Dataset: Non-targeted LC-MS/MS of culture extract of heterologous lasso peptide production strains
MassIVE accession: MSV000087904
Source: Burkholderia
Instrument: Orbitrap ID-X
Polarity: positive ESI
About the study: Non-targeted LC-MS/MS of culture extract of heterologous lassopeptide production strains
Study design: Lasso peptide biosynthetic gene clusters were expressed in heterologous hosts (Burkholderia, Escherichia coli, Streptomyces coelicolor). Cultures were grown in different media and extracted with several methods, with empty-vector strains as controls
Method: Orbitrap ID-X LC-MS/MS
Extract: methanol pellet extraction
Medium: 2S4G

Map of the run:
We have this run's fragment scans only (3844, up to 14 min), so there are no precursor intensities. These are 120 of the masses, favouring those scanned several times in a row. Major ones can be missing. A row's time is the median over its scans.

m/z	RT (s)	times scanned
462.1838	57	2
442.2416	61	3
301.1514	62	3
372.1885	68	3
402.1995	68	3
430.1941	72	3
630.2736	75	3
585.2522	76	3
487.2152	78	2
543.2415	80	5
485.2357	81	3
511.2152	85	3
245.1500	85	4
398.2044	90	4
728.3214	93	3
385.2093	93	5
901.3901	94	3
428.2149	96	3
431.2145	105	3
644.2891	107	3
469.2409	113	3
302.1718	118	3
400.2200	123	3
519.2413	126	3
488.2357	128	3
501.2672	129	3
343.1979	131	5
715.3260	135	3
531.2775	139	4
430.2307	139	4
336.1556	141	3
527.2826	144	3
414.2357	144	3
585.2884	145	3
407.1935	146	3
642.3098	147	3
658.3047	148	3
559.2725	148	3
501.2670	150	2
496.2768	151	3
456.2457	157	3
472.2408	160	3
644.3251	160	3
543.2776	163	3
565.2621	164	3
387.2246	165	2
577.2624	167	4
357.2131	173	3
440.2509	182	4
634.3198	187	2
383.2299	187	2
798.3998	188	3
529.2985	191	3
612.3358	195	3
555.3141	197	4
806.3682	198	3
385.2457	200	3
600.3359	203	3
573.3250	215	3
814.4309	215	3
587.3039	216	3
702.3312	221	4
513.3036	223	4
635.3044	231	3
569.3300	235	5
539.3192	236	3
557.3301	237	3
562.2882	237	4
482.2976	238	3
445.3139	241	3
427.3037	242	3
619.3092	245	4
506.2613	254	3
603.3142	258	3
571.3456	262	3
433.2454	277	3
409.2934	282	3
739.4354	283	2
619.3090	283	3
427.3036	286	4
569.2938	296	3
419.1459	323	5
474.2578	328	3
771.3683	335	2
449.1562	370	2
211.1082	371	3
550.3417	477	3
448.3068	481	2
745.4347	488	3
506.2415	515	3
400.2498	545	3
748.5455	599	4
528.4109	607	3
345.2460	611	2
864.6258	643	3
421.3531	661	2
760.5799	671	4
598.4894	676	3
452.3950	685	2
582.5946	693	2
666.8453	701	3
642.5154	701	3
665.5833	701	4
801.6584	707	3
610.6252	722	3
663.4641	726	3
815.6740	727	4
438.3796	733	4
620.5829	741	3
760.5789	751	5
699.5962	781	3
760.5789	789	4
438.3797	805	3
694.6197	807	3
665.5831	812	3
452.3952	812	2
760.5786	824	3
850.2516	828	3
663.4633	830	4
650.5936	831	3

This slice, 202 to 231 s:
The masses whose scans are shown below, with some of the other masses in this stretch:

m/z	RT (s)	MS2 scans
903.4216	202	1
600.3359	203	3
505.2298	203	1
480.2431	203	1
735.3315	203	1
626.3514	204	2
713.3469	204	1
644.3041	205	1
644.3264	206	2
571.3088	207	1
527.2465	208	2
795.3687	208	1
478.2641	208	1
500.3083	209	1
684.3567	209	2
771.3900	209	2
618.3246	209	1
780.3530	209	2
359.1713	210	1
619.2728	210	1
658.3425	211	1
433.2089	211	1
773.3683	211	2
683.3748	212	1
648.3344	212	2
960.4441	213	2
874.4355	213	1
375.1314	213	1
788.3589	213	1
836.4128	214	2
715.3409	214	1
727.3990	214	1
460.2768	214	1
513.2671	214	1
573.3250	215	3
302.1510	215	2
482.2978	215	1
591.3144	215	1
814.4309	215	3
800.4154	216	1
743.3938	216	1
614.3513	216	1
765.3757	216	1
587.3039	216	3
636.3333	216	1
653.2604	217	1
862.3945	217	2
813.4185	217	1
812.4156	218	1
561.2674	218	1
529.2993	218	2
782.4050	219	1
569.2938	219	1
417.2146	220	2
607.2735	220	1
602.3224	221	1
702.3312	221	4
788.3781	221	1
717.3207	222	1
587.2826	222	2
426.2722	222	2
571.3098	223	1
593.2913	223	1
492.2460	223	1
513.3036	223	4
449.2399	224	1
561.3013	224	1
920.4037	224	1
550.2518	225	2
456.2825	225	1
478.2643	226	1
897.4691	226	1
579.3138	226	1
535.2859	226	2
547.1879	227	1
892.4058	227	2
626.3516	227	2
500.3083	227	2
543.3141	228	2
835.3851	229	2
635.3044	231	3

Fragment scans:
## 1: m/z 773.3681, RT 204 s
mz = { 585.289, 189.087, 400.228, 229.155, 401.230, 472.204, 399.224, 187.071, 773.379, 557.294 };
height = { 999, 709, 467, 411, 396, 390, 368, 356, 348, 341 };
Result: Formula: undetermined. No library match.

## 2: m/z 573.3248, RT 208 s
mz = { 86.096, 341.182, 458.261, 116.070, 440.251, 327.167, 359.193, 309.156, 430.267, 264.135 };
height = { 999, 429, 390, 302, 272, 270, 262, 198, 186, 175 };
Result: Ion C25H45N6O9+, likely [M+H]+ of C25H44N6O9; structure open.
Assigned peaks:
  458.261 C20H36N5O7+
  440.251 C20H34N5O6+
  430.267 C19H36N5O6+
  359.193 C15H27N4O6+
  341.182 C15H25N4O5+
  327.167 C14H23N4O5+
  309.156 C14H21N4O4+
  264.135 C13H18N3O3+
  116.070 C5H10NO2+
  86.096 C5H12N+

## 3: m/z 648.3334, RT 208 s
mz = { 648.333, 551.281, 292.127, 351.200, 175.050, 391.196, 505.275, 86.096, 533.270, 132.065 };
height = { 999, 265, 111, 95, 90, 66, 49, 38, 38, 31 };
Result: Ion C28H47N7NaO9+, likely [M+Na]+ of C28H47N7O9; structure open. Class: Polypeptides.
Assigned peaks:
  648.333 precursor
  505.275 C22H38N6NaO6+
  175.050 C9H7N2O2+
  132.065 C5H10NO3+
  86.096 C5H12N+

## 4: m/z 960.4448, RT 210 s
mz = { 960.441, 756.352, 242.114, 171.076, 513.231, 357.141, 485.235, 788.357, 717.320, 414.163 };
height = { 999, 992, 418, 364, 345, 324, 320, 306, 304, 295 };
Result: Low-mass fragments fit 171.076 C7H11N2O3+. Formula: undetermined. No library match.

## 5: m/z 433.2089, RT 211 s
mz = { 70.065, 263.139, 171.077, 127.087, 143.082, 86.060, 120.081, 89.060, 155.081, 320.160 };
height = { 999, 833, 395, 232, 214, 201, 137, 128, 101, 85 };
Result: Ion C21H29N4O6+, likely [M+H]+ of C21H28N4O6; structure open. Class: Carboxylic acids and derivatives.
Assigned peaks:
  320.160 C16H22N3O4+
  263.139 C14H19N2O3+
  171.077 C7H11N2O3+
  155.081 C7H11N2O2+
  143.082 C6H11N2O2+
  127.087 C6H11N2O+
  120.081 C8H10N+
  86.060 C4H8NO+
  70.065 C4H8N+
Chance of each structure for C21H28N4O6 [M+H]+:
  O=C(O)C(Cc1ccccc1)NC(=O)C1CCCN1C(=O)CNC(=O)C1CC(O)CN1 (in silico) (11%)
  not listed (89%)

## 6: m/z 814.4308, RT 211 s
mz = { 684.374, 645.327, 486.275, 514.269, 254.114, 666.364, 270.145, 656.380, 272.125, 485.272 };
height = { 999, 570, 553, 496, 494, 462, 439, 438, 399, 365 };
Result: Formula: undetermined. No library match.

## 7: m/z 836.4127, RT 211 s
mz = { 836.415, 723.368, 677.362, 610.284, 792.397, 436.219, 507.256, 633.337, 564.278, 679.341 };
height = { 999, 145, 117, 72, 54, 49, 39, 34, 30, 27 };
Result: Formula: undetermined. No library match.

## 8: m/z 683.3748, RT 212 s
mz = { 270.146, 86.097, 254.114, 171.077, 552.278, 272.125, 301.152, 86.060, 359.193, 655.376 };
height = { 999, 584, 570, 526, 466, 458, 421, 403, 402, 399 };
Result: Low-mass fragments fit 171.077 C7H11N2O3+, 86.097 C5H12N+, 86.060 C4H8NO+. Formula: undetermined. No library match.

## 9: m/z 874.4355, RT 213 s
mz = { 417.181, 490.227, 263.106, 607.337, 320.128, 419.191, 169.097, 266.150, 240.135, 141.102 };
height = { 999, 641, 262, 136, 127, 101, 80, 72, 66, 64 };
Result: Low-mass fragments fit 169.097 C8H13N2O2+, 141.102 C7H13N2O+. Formula: undetermined. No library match.

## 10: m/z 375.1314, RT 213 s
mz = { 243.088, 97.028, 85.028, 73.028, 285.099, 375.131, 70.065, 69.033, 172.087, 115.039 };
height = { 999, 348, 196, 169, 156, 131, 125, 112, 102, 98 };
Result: Ion C17H19N4O6+, likely [M+H]+ of C17H18N4O6; structure open. Class: Pteridines and derivatives.
Assigned peaks:
  375.131 precursor
  285.099 C14H13N4O3+ (loss of C3H6O3)
  243.088 C12H11N4O2+
  172.087 C10H10N3+
  115.039 C5H7O3+
  97.028 C5H5O2+
  85.028 C4H5O2+
  73.028 C3H5O2+
  70.065 C4H8N+
  69.033 C4H5O+

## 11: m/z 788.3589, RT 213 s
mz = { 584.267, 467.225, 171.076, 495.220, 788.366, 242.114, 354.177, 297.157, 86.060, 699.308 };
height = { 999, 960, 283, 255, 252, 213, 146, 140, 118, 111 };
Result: Low-mass fragments fit 171.076 C7H11N2O3+, 86.060 C4H8NO+. Formula: undetermined. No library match.

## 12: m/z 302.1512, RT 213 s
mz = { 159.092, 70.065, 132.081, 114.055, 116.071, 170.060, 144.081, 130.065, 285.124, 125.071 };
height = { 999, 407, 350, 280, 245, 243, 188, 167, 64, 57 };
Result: [M+H]+ of C16H19N3O3; probably trp-pro, NC(Cc1c[nH]c2ccccc12)C(=O)N1CCCC1C(=O)O or a near isomer. Class: Carboxylic acids and derivatives.
Assigned peaks:
  285.124 C16H17N2O3+ (loss of NH3)
  170.060 C11H8NO+
  159.092 C10H11N2+
  144.081 C10H10N+
  132.081 C9H10N+
  130.065 C9H8N+
  125.071 C6H9N2O+
  116.071 C5H10NO2+
  114.055 C5H8NO2+
  70.065 C4H8N+

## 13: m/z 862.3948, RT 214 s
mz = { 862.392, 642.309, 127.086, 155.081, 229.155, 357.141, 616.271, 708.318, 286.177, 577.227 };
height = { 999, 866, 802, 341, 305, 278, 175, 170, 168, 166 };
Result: Low-mass fragments fit 155.081 C7H11N2O2+, 127.086 C6H11N2O+. Formula: undetermined. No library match.

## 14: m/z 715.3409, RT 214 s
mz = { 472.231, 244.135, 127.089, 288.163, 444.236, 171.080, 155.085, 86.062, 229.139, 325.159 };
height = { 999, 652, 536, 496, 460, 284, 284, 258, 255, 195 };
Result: Ion C33H47N8O10+, likely [M+H]+ of C33H46N8O10; structure open. Class: Polypeptides. This scan alone may not settle the call.
Assigned peaks:
  171.080 C12H11O+
  155.085 C12H11+

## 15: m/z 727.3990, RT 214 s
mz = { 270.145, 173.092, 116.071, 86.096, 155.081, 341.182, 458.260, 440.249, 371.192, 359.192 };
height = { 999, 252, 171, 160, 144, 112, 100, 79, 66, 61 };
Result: Low-mass fragments fit 173.092 C7H13N2O3+, 155.081 C7H11N2O2+, 116.071 C5H10NO2+, 86.096 C5H12N+. Formula: undetermined. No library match.

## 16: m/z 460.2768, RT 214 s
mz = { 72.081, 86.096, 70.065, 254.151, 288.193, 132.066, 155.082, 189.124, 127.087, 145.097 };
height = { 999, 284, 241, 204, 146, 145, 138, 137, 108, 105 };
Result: Ion formula probably C20H38N5O7+.
Assigned peaks:
  254.151 C12H20N3O3+
  189.124 C8H17N2O3+
  155.082 C7H11N2O2+
  145.097 C6H13N2O2+
  132.066 C5H10NO3+
  127.087 C6H11N2O+
  86.096 C5H12N+
  72.081 C4H10N+
  70.065 C4H8N+

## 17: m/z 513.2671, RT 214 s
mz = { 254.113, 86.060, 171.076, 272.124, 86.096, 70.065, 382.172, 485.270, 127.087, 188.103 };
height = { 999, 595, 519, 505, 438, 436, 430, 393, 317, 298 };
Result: Ion formula probably C22H37N6O8+.
Assigned peaks:
  485.270 C21H37N6O7+ (loss of CO)
  382.172 C16H24N5O6+
  272.124 C11H18N3O5+
  254.113 C11H16N3O4+
  188.103 C7H14N3O3+
  171.076 C7H11N2O3+
  127.087 C6H11N2O+
  86.096 C5H12N+
  86.060 C4H8NO+
  70.065 C4H8N+

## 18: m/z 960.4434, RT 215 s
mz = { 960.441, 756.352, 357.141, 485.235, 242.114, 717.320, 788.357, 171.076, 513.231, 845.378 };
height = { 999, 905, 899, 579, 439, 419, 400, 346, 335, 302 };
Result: Low-mass fragments fit 171.076 C7H11N2O3+. Formula: undetermined. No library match.

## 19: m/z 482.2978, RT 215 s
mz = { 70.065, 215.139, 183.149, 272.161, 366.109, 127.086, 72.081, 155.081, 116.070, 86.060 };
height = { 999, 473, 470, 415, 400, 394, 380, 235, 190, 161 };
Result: Ion C23H40N5O6+, likely [M+H]+ of C23H39N5O6; structure open. Class: Polypeptides.
Assigned peaks:
  272.161 C12H22N3O4+
  215.139 C10H19N2O3+
  183.149 C10H19N2O+
  155.081 C7H11N2O2+
  127.086 C6H11N2O+
  116.070 C5H10NO2+
  86.060 C4H8NO+
  72.081 C4H10N+
  70.065 C4H8N+

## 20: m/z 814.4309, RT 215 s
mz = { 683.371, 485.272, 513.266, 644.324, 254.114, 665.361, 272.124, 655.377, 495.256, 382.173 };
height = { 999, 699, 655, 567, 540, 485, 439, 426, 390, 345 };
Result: Formula: undetermined. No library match.

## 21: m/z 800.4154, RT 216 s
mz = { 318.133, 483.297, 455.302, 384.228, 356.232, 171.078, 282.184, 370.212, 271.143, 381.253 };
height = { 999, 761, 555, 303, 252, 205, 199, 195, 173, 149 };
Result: Formula: undetermined. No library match.

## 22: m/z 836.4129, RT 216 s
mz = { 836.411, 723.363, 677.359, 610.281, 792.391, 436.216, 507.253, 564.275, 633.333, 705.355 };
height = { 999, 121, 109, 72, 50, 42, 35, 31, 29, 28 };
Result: Losses from the precursor: C8H13NO5 to 633.333. Formula: undetermined. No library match.

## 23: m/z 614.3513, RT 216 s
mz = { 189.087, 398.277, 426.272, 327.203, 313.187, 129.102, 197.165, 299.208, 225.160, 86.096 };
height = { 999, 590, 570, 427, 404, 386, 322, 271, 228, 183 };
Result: Ion C27H48N7O9+, likely [M+H]+ of C27H47N7O9; structure open.
Assigned peaks:
  426.272 C20H36N5O5+
  398.277 C19H36N5O4+
  327.203 C15H27N4O4+
  313.187 C14H25N4O4+
  299.208 C14H27N4O3+
  225.160 C12H21N2O2+
  197.165 C11H21N2O+
  189.087 C7H13N2O4+
  129.102 C6H13N2O+
  86.096 C5H12N+

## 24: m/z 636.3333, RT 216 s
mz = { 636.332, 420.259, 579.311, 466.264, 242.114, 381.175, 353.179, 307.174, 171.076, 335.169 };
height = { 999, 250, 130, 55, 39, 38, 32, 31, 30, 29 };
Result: Comes out with scan 23, and the two masses fit one molecule, C27H47N7O9, as [M+H]+ there and [M+Na]+ here. That would make the ion C27H47N7NaO9+.
Assigned peaks:
  636.332 precursor
  242.114 C10H16N3O4+
  171.076 C7H11N2O3+

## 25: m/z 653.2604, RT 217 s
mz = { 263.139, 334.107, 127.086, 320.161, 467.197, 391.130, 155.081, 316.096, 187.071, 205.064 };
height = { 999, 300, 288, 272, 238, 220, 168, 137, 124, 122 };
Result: Low-mass fragments fit 155.081 C7H11N2O2+, 127.086 C6H11N2O+. Formula: undetermined. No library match.

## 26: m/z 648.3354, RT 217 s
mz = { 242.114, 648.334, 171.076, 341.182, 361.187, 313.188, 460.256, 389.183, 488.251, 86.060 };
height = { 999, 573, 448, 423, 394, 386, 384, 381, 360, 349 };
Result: Ion C28H47N7NaO9+, likely [M+Na]+ of C28H47N7O9; structure open. Another ion of the same compound would help confirm this.
Assigned peaks:
  648.334 precursor
  242.114 C10H16N3O4+
  171.076 C7H11N2O3+
  86.060 C4H8NO+

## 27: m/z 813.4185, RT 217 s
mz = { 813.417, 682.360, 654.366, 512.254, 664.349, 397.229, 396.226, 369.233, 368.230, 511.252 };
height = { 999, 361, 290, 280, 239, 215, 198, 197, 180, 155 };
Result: Formula: undetermined. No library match.

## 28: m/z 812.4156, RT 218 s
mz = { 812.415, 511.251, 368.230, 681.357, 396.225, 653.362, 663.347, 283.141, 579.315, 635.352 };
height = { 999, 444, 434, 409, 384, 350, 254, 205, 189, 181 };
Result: Formula: undetermined. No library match.

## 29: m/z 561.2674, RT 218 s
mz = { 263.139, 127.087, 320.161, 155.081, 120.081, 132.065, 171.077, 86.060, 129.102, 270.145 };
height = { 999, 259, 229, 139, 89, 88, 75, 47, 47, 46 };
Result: Ion C26H37N6O8+, likely [M+H]+ of C26H36N6O8; structure open. Class: Polypeptides. This scan alone may not settle the call.
Assigned peaks:
  320.161 C16H22N3O4+
  270.145 C12H20N3O4+
  263.139 C14H19N2O3+
  171.077 C7H11N2O3+
  155.081 C7H11N2O2+
  132.065 C5H10NO3+
  129.102 C6H13N2O+
  127.087 C6H11N2O+
  120.081 C8H10N+
  86.060 C4H8NO+
Chance of each structure for C26H36N6O8 [M+H]+:
  NCC(=O)N1CCCC1C(=O)NC(CO)C(=O)NCC(=O)N1CCCC1C(=O)NC(Cc1ccccc1)C(=O)O (in silico) (17%)
  not listed (83%)

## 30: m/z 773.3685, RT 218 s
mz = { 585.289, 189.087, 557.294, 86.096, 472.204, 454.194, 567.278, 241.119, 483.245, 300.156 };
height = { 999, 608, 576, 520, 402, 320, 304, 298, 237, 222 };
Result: Low-mass fragments fit 86.096 C5H12N+. Formula: undetermined. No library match.

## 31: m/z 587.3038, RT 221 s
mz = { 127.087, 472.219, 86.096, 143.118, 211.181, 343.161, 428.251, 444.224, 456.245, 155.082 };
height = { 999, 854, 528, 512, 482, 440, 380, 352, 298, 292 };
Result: Ion C25H43N6O10+, likely [M+H]+ of C25H42N6O10; structure open. This scan alone may not settle the call.
Assigned peaks:
  456.245 C20H34N5O7+
  343.161 C14H23N4O6+
  211.181 C12H23N2O+
  155.082 C7H11N2O2+
  143.118 C7H15N2O+
  127.087 C6H11N2O+
  86.096 C5H12N+

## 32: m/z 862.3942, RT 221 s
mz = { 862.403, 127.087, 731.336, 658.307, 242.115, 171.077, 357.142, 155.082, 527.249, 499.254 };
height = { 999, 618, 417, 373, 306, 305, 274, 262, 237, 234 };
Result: Low-mass fragments fit 171.077 C7H11N2O3+, 155.082 C7H11N2O2+, 127.087 C6H11N2O+. Formula: undetermined. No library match.

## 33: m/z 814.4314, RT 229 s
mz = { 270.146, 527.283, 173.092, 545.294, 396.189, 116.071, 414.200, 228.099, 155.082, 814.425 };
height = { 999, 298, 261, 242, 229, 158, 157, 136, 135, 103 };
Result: Low-mass fragments fit 173.092 C7H13N2O3+, 155.082 C7H11N2O2+, 116.071 C5H10NO2+. Formula: undetermined. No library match.

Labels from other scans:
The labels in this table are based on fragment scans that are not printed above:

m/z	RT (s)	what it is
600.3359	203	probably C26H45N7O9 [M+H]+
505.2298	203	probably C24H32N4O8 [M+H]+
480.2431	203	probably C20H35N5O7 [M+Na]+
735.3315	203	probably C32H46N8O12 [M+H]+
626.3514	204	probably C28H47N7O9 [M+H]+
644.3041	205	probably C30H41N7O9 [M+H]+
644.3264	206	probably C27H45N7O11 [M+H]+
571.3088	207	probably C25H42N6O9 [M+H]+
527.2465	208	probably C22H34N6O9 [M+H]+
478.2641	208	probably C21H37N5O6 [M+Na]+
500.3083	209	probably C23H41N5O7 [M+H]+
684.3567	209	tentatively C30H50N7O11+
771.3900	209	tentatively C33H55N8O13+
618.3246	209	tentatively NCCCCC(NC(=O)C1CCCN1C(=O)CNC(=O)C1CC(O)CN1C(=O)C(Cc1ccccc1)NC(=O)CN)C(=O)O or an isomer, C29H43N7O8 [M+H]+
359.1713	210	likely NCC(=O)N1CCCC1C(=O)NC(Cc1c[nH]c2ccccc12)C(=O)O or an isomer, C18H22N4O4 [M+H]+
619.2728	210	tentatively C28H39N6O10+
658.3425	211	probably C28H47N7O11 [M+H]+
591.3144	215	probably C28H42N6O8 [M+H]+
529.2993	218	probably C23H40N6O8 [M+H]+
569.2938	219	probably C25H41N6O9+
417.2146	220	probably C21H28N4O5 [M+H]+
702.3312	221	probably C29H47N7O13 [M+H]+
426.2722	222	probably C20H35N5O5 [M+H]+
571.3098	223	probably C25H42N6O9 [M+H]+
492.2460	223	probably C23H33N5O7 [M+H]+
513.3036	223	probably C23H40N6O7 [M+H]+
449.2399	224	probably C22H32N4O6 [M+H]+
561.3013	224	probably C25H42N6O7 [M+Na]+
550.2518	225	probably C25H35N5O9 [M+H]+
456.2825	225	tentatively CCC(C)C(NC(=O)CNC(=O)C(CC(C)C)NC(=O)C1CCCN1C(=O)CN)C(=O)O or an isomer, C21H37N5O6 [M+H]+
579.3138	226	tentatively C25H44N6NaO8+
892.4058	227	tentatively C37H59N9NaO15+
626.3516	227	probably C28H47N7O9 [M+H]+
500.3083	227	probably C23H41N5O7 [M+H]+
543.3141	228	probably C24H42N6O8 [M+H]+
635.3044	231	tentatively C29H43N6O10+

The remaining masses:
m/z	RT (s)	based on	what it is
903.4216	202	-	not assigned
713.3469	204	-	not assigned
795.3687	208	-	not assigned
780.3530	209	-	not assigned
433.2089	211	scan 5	probably C21H28N4O6 [M+H]+
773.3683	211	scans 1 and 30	not assigned
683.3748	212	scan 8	not assigned
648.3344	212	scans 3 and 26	probably C28H47N7O9 [M+Na]+
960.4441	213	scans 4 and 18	not assigned
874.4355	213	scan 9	not assigned
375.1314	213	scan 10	probably C17H18N4O6 [M+H]+
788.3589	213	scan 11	not assigned
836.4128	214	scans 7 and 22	not assigned
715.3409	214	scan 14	probably C33H46N8O10 [M+H]+
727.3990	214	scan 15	not assigned
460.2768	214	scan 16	tentatively C20H38N5O7+
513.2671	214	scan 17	tentatively C22H37N6O8+
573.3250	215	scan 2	probably C25H44N6O9 [M+H]+
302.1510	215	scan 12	likely trp-pro or an isomer, C16H19N3O3 [M+H]+
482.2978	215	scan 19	probably C23H39N5O6 [M+H]+
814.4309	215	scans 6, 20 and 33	not assigned
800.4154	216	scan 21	not assigned
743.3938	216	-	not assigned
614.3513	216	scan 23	probably C27H47N7O9 [M+H]+
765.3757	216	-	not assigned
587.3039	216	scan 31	probably C25H42N6O10 [M+H]+
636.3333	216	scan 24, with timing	probably [M+Na]+ of the molecule that gives 614.3513 (C27H47N7O9)
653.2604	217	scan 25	not assigned
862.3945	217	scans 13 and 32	not assigned
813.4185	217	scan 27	not assigned
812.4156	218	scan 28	not assigned
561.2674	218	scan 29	probably C26H36N6O8 [M+H]+
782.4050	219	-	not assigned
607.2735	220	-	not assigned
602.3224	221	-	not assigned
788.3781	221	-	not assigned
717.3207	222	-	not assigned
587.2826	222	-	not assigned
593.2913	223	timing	probably [M+Na]+ of the molecule that gives 571.3098 (C25H42N6O9)
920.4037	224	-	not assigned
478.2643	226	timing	probably [M+Na]+ of the molecule that gives 456.2825 (C21H37N5O6)
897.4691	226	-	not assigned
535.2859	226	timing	probably [M+Na]+ of the molecule that gives 513.3036 (C23H40N6O7)
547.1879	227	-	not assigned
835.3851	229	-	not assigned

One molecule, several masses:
- At 216 s, 2 masses probably come from one molecule, C27H47N7O9: 614.3513 [M+H]+ and 636.3333 [M+Na]+.
- At 223 s, 2 masses probably come from one molecule, C25H42N6O9: 571.3098 [M+H]+ and 593.2913 [M+Na]+.
- At 223 s, 2 masses probably come from one molecule, C23H40N6O7: 513.3036 [M+H]+ and 535.2859 [M+Na]+.
- At 225 s, 2 masses probably come from one molecule, tentatively CCC(C)C(NC(=O)CNC(=O)C(CC(C)C)NC(=O)C1CCCN1C(=O)CN)C(=O)O or an isomer (C21H37N5O6): 456.2825 [M+H]+ and 478.2643 [M+Na]+.